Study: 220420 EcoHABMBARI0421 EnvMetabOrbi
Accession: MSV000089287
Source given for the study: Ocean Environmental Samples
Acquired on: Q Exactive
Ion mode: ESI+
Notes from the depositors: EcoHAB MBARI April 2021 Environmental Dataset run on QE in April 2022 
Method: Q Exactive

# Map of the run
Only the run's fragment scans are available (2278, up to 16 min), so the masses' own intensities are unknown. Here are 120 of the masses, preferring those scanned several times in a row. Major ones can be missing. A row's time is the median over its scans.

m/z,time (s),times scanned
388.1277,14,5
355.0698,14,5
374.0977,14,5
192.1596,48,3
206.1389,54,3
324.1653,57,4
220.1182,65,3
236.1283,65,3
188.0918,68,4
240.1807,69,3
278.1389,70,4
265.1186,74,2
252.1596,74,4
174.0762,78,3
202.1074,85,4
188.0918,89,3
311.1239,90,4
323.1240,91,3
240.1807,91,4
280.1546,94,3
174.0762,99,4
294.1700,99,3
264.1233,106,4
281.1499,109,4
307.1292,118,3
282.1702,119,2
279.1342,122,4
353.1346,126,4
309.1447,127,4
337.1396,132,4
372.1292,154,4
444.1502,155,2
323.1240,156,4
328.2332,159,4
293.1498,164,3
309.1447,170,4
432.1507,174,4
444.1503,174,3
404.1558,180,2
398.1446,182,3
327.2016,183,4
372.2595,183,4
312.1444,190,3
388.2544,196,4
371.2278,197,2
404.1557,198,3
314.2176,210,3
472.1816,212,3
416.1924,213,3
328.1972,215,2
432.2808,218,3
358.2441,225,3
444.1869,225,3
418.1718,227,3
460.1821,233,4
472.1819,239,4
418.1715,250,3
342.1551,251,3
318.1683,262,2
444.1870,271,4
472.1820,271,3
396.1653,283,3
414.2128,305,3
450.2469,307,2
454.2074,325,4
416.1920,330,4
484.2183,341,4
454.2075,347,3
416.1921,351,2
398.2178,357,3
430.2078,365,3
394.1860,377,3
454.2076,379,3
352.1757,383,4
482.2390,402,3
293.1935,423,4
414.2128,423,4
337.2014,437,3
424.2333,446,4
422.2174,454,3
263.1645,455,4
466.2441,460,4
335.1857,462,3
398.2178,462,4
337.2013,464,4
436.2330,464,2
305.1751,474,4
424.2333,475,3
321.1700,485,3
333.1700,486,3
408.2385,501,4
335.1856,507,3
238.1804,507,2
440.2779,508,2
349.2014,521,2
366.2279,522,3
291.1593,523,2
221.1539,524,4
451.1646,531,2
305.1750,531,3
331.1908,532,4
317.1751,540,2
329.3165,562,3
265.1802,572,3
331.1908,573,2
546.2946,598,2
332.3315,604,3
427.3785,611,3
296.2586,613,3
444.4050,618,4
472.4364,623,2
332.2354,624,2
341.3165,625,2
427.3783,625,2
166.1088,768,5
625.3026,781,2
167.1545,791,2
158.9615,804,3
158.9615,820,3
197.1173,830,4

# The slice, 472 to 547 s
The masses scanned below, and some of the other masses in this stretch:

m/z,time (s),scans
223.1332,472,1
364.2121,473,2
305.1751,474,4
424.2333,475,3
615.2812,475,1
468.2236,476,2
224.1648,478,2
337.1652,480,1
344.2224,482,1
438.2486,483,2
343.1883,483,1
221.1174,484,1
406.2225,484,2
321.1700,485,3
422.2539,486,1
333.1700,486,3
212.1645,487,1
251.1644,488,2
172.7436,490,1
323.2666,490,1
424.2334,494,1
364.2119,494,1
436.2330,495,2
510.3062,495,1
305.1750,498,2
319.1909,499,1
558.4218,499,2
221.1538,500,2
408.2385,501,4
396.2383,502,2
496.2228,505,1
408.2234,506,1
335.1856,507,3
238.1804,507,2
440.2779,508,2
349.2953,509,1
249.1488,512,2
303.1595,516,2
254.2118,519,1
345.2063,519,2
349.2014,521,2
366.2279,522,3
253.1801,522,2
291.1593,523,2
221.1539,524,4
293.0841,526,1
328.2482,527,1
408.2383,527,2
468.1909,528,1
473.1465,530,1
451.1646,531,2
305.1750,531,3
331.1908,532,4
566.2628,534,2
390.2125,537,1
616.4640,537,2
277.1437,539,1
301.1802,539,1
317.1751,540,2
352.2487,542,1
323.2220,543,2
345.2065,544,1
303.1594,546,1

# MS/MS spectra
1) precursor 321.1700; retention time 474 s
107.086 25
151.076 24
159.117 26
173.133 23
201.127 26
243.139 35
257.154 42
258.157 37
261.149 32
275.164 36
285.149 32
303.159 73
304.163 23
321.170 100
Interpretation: C18H25O5+; most likely C18H24O5 as [M+H]+. No structure assigned.
Fragment ions: 107.086 C8H11+; 151.076 C9H11O2+; 159.117 C12H15+; 173.133 C13H17+; 201.127 C14H17O+; 243.139 C16H19O2+ (loss of C2H6O3); 257.154 C17H21O2+ (loss of CH2O2 + H2O); 261.149 C16H21O3+ (loss of C2H4O2); 275.164 C17H23O3+ (loss of CH2O2); 285.149 C18H21O3+ (loss of 2 H2O); 303.159 C18H23O4+ (loss of H2O); 321.170 C18H25O5+ precursor

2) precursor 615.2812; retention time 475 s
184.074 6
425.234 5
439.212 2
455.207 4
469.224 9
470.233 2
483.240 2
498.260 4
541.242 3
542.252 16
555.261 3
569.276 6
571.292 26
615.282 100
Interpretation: C34H39N4O7+; most likely C34H38N4O7 as [M+H]+. No structure assigned. Class: Tetrapyrroles and derivatives.
Fragment ions: 439.212 C26H31O6+; 469.224 C28H29N4O3+; 470.233 C30H32NO4+; 483.240 C29H31N4O3+; 542.252 C31H34N4O5+•; 555.261 C32H35N4O5+ (loss of C2H4O2); 569.276 C33H37N4O5+ (loss of CH2O2); 571.292 C33H39N4O5+ (loss of CO2); 615.282 C34H39N4O7+ precursor

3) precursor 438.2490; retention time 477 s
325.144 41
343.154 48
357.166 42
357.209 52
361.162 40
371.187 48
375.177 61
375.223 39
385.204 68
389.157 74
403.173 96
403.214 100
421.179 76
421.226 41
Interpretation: C23H36NO7+; most likely C23H32O7 as [M+NH4]+. No structure assigned.

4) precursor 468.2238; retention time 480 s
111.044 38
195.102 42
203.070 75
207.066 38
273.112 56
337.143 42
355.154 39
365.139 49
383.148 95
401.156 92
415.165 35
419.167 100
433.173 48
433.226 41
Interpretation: Composition C23H34NO9+; not identified further.
Fragment ions: 111.044 C6H7O2+; 195.102 C11H15O3+; 203.070 C12H11O3+; 207.066 C11H11O4+; 273.112 C16H17O4+; 337.143 C21H21O4+; 355.154 C21H23O5+; 365.139 C22H21O5+

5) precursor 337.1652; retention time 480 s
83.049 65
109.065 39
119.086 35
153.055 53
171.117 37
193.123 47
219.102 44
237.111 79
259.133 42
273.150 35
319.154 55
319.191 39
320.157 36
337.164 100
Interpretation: Composition C18H25O6+; not identified further.
Fragment ions: 83.049 C5H7O+; 109.065 C7H9O+; 119.086 C9H11+; 153.055 C8H9O3+; 171.117 C13H15+; 193.123 C12H17O2+; 219.102 C13H15O3+; 259.133 C16H19O3+ (loss of C2H6O3); 319.154 C18H23O5+ (loss of H2O); 337.164 C18H25O6+ precursor

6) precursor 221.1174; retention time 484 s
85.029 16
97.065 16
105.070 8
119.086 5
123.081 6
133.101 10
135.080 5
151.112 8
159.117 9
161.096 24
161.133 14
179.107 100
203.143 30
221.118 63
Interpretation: C13H17O3+; most likely C13H16O3 as [M+H]+. No structure assigned.
Fragment ions: 85.029 C4H5O2+; 97.065 C6H9O+; 105.070 C8H9+; 119.086 C9H11+; 123.081 C8H11O+ (loss of C5H6O2); 133.101 C10H13+ (loss of C3H4O3); 135.080 C9H11O+ (loss of C4H6O2); 151.112 C10H15O+ (loss of C3H2O2); 159.117 C12H15+ (loss of CH2O3); 161.096 C11H13O+ (loss of C2H4O2); 179.107 C11H15O2+ (loss of C2H2O); 221.118 C13H17O3+ precursor
Ranked candidates for C13H16O3 [M+H]+: CC(=O)C=CC12OC1(C)C=CC(=O)C2(C)C, p=0.11; none of these, p=0.89

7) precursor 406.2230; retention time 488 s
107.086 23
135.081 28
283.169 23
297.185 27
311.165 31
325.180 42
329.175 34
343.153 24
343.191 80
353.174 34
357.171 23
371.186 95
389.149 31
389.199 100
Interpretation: C22H32NO6+; most likely C22H28O6 as [M+NH4]+. No structure assigned.
Fragment ions: 107.086 C8H11+; 135.081 C9H11O+; 283.169 C19H23O2+; 297.185 C20H25O2+; 311.165 C20H23O3+; 325.180 C21H25O3+; 329.175 C20H25O4+ (loss of C2H7NO2); 343.191 C21H27O4+ (loss of CH5NO2); 353.174 C22H25O4+ (loss of 2 H2O + NH3); 371.186 C22H27O5+ (loss of H2O + NH3)

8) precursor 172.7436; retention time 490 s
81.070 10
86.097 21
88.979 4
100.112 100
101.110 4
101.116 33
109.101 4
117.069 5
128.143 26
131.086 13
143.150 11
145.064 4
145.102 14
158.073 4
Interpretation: No formula scored well. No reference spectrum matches.

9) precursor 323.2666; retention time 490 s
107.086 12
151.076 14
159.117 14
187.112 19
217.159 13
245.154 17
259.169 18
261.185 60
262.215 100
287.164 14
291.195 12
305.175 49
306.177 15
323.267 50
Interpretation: By mass alone: 107.086 C8H11+. No formula scored well. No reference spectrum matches.

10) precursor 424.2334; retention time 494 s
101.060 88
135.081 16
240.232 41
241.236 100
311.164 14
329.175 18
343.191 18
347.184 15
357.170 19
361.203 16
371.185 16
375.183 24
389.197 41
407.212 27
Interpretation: Composition C22H34NO7+; not identified further.
Fragment ions: 101.060 C5H9O2+; 135.081 C9H11O+; 240.232 C15H30NO+; 311.164 C20H23O3+; 329.175 C20H25O4+; 343.191 C21H27O4+; 357.170 C21H25O5+; 371.185 C22H27O5+ (loss of 2 H2O + NH3); 389.197 C22H29O6+ (loss of H2O + NH3)

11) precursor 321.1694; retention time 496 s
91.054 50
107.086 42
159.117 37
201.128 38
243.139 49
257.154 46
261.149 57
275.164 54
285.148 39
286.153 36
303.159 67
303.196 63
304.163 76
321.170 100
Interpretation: C18H25O5+; most likely C18H24O5 as [M+H]+. No structure assigned.
Fragment ions: 91.054 C7H7+; 107.086 C8H11+; 159.117 C12H15+; 201.128 C14H17O+; 243.139 C16H19O2+ (loss of C2H6O3); 257.154 C17H21O2+ (loss of CH2O2 + H2O); 261.149 C16H21O3+ (loss of C2H4O2); 275.164 C17H23O3+ (loss of CH2O2); 285.148 C18H21O3+ (loss of 2 H2O); 303.159 C18H23O4+ (loss of H2O); 321.170 C18H25O5+ precursor

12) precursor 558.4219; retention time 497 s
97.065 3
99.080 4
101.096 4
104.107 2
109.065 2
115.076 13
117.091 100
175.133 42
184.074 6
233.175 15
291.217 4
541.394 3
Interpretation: [M+NH4]+ of C27H56O10; best candidate, uncertain: PPG (9), CC(O)COC(C)COC(C)COC(C)COC(C)COC(C)COC(C)COC(C)COC(C)CO. Class: Organooxygen compounds.
Fragment ions: 99.080 C6H11O+; 115.076 C6H11O2+; 117.091 C6H13O2+; 175.133 C9H19O3+; 233.175 C12H25O4+; 291.217 C15H31O5+
Ranked candidates for C27H56O10 [M+NH4]+: PPG (9), CC(O)COC(C)COC(C)COC(C)COC(C)COC(C)COC(C)COC(C)COC(C)CO, p=0.66; none of these, p=0.34

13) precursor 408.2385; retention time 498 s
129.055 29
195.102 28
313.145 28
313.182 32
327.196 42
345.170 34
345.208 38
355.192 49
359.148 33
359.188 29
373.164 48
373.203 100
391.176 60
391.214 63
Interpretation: C22H34NO6+; most likely C22H30O6 as [M+NH4]+. No structure assigned.
Fragment ions: 129.055 C6H9O3+; 195.102 C11H15O3+; 327.196 C21H27O3+; 345.170 C20H25O5+; 355.192 C22H27O4+ (loss of 2 H2O + NH3)

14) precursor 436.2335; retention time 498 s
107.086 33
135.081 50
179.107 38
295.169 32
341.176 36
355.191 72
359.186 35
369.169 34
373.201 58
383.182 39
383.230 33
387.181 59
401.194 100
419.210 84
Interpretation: Composition C23H34NO7+; not identified further.
Fragment ions: 107.086 C8H11+; 135.081 C9H11O+; 179.107 C11H15O2+; 295.169 C20H23O2+; 341.176 C21H25O4+; 355.191 C22H27O4+; 359.186 C21H27O5+ (loss of C2H7NO2); 369.169 C22H25O5+; 373.201 C22H29O5+ (loss of CH5NO2); 383.230 C20H33NO6+•; 387.181 C22H27O6+

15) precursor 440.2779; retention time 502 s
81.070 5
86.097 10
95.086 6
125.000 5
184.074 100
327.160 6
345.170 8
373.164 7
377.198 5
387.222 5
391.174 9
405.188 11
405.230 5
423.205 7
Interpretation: Tentatively the lipid LPC 12:0 (C20H42NO7P, [M+H]+).
Fragment ions: 81.070 C6H9+; 86.097 C5H12N+; 95.086 C7H11+; 125.000 C2H6O4P+; 184.074 C5H15NO4P+

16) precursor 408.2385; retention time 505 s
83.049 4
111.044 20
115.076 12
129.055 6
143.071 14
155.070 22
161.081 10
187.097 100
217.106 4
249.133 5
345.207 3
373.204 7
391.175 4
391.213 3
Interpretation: C22H34NO6+; most likely C22H30O6 as [M+NH4]+. No structure assigned.
Fragment ions: 83.049 C5H7O+; 111.044 C6H7O2+; 115.076 C6H11O2+; 129.055 C6H9O3+; 143.071 C7H11O3+; 155.070 C8H11O3+; 161.081 C7H13O4+; 187.097 C9H15O4+; 217.106 C10H17O5+; 249.133 C11H21O6+

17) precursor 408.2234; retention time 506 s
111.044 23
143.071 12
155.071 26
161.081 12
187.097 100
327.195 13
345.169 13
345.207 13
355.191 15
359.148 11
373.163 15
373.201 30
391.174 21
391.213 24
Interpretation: C18H34NO9+; most likely C18H30O9 as [M+NH4]+. No structure assigned. Much of the strong signal is not assigned to this ion.

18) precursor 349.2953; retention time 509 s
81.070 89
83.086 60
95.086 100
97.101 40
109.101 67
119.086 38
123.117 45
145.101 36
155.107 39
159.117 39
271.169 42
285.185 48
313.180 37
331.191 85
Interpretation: Composition C19H41O5+; not identified further. This scan alone may not settle the call.

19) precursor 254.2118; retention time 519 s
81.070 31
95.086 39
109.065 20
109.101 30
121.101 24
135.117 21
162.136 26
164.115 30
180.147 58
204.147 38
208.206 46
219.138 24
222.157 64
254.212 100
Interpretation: Ion formula probably C15H28NO2+.
Fragment ions: 81.070 C6H9+; 95.086 C7H11+; 109.065 C7H9O+; 109.101 C8H13+; 121.101 C9H13+; 135.117 C10H15+; 208.206 C14H26N+ (loss of CH2O2); 254.212 C15H28NO2+ precursor

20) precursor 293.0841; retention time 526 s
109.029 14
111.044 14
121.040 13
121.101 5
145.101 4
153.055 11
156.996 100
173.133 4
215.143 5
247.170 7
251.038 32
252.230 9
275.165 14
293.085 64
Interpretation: Likely 4-((4-Isopropoxyphenyl)sulfonyl)phenol, CC(C)Oc1ccc(S(=O)(=O)c2ccc(O)cc2)cc1 or a close isomer (C15H16O4S, [M+H]+). Class: Benzene and substituted derivatives.
Fragment ions: 109.029 C6H5O2+; 111.044 C6H7O2+; 121.101 C9H13+; 153.055 C8H9O3+; 156.996 C6H5O3S+; 251.038 C12H11O4S+ (loss of C3H6); 293.085 C15H17O4S+ precursor
Ranked candidates for C15H16O4S [M+H]+: 4-((4-Isopropoxyphenyl)sulfonyl)phenol, CC(C)Oc1ccc(S(=O)(=O)c2ccc(O)cc2)cc1, p=0.35; none of these, p=0.65

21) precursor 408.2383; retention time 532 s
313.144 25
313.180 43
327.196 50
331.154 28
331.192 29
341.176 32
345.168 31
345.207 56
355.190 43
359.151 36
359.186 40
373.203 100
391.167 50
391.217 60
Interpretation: C22H34NO6+; most likely C22H30O6 as [M+NH4]+. No structure assigned.
Fragment ions: 313.144 C19H21O4+; 313.180 C20H25O3+; 327.196 C21H27O3+; 331.154 C19H23O5+; 331.192 C20H27O4+ (loss of C2H7NO2); 341.176 C21H25O4+; 345.207 C21H29O4+ (loss of CH5NO2); 355.190 C22H27O4+ (loss of 2 H2O + NH3); 359.186 C21H27O5+

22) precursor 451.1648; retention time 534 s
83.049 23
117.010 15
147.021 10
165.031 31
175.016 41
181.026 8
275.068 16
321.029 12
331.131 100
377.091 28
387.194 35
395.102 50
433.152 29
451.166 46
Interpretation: Ion formula probably C19H33O8P2+.
Fragment ions: 83.049 C5H7O+; 147.021 C5H8O3P+; 165.031 C5H10O4P+; 175.016 C6H8O4P+; 181.026 C5H10O5P+; 321.029 C11H15O7P2+; 377.091 C15H23O7P2+ (loss of C4H10O); 395.102 C15H25O8P2+ (loss of C4H8); 451.166 C19H33O8P2+ precursor

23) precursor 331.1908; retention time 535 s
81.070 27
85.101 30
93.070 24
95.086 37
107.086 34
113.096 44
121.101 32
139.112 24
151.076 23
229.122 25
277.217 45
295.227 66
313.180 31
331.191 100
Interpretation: Composition C20H27O4+; not identified further.
Fragment ions: 81.070 C6H9+; 85.101 C6H13+; 93.070 C7H9+; 95.086 C7H11+; 107.086 C8H11+; 113.096 C7H13O+; 121.101 C9H13+; 139.112 C9H15O+; 151.076 C9H11O2+; 229.122 C15H17O2+; 313.180 C20H25O3+ (loss of H2O); 331.191 C20H27O4+ precursor

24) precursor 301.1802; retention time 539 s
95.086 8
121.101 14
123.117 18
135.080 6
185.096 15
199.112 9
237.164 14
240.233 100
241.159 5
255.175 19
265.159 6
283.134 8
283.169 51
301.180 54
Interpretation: Composition C19H25O3+; not identified further.
Fragment ions: 95.086 C7H11+; 121.101 C9H13+; 123.117 C9H15+; 135.080 C9H11O+; 185.096 C13H13O+; 199.112 C14H15O+; 237.164 C18H21+ (loss of CH2O2 + H2O); 241.159 C17H21O+ (loss of C2H4O2); 255.175 C18H23O+ (loss of CH2O2); 265.159 C19H21O+ (loss of 2 H2O); 283.169 C19H23O2+ (loss of H2O); 301.180 C19H25O3+ precursor

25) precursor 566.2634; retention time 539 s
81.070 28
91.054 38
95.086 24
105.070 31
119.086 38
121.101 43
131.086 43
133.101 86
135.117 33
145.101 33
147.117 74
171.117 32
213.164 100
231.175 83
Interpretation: Tentatively the lipid SQMG 16:4 (C25H40O11S, [M+NH4]+).
Fragment ions: 81.070 C6H9+; 91.054 C7H7+; 95.086 C7H11+; 105.070 C8H9+; 119.086 C9H11+; 121.101 C9H13+; 131.086 C10H11+; 133.101 C10H13+; 135.117 C10H15+; 145.101 C11H13+; 147.117 C11H15+; 171.117 C13H15+; 213.164 C16H21+; 231.175 C16H23O+

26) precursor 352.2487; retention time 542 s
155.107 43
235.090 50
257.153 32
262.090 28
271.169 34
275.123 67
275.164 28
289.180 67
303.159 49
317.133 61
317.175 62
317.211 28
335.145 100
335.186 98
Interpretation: C20H34NO4+; most likely C20H30O4 as [M+NH4]+. No structure assigned. Much of the strong signal is not assigned to this ion.

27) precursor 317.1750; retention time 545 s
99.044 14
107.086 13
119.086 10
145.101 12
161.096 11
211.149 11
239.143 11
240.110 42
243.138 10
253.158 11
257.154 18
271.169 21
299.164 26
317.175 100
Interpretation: Composition C19H25O4+; not identified further.
Fragment ions: 99.044 C5H7O2+; 107.086 C8H11+; 119.086 C9H11+; 145.101 C11H13+; 161.096 C11H13O+; 211.149 C16H19+; 239.143 C17H19O+ (loss of C2H6O3); 243.138 C16H19O2+ (loss of C3H6O2); 253.158 C18H21O+ (loss of CH2O2 + H2O); 257.154 C17H21O2+ (loss of C2H4O2); 271.169 C18H23O2+ (loss of CH2O2); 299.164 C19H23O3+ (loss of H2O); 317.175 C19H25O4+ precursor

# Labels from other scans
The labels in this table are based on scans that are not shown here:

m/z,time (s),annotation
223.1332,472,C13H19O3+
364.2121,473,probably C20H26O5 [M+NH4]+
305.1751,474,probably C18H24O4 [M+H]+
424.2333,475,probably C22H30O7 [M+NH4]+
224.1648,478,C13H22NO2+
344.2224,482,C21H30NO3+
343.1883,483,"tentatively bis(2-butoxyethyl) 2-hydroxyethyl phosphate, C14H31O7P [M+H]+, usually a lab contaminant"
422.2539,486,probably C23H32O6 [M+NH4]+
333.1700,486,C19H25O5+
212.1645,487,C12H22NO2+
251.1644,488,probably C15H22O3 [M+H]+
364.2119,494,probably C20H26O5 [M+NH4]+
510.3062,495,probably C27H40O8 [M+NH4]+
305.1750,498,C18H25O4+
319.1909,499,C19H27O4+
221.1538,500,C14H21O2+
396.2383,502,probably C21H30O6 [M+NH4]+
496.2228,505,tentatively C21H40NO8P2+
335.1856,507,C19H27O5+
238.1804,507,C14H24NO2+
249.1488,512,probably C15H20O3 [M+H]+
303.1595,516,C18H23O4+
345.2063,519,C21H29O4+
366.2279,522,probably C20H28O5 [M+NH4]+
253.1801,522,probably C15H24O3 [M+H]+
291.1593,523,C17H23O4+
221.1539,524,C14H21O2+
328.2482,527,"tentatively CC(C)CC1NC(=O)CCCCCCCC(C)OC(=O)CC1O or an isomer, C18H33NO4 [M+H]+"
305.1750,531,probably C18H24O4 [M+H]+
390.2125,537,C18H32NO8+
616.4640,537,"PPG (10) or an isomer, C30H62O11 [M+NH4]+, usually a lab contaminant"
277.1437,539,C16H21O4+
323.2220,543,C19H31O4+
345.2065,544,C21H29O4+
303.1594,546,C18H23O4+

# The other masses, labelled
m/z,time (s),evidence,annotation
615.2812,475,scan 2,probably C34H38N4O7 [M+H]+
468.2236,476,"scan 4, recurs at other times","C23H34NO9+ (perhaps background, or a peak's tail)"
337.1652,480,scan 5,C18H25O6+
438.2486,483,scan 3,probably C23H32O7 [M+NH4]+
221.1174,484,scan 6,probably C13H16O3 [M+H]+
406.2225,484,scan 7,probably C22H28O6 [M+NH4]+
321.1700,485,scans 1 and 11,probably C18H24O5 [M+H]+
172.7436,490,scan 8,unknown
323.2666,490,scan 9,unknown
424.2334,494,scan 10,C22H34NO7+
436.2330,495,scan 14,C23H34NO7+
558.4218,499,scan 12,"tentatively PPG (9), C27H56O10 [M+NH4]+, usually a lab contaminant"
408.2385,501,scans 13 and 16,probably C22H30O6 [M+NH4]+
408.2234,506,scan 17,probably C18H30O9 [M+NH4]+ (the spectrum may be mixed)
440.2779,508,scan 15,"tentatively LPC 12:0, C20H42NO7P [M+H]+, often an added standard"
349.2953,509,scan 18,probably C19H41O5+
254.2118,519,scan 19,tentatively C15H28NO2+
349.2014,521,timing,probably [M+H]+ of the molecule that gives 366.2279 (C20H28O5)
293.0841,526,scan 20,"likely 4-((4-Isopropoxyphenyl)sulfonyl)phenol or an isomer, C15H16O4S [M+H]+, usually a lab contaminant"
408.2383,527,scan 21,probably C22H30O6 [M+NH4]+
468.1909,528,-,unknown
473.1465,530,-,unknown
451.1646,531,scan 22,tentatively C19H33O8P2+
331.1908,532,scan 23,C20H27O4+
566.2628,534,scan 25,"tentatively SQMG 16:4, C25H40O11S [M+NH4]+"
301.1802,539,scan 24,C19H25O3+
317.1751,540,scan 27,C19H25O4+
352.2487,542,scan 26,probably C20H30O4 [M+NH4]+ (the spectrum may be mixed)

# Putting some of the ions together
- At 522 s, 2 masses probably come from one molecule, C20H28O5: 366.2279 [M+NH4]+ and 349.2014 [M+H]+.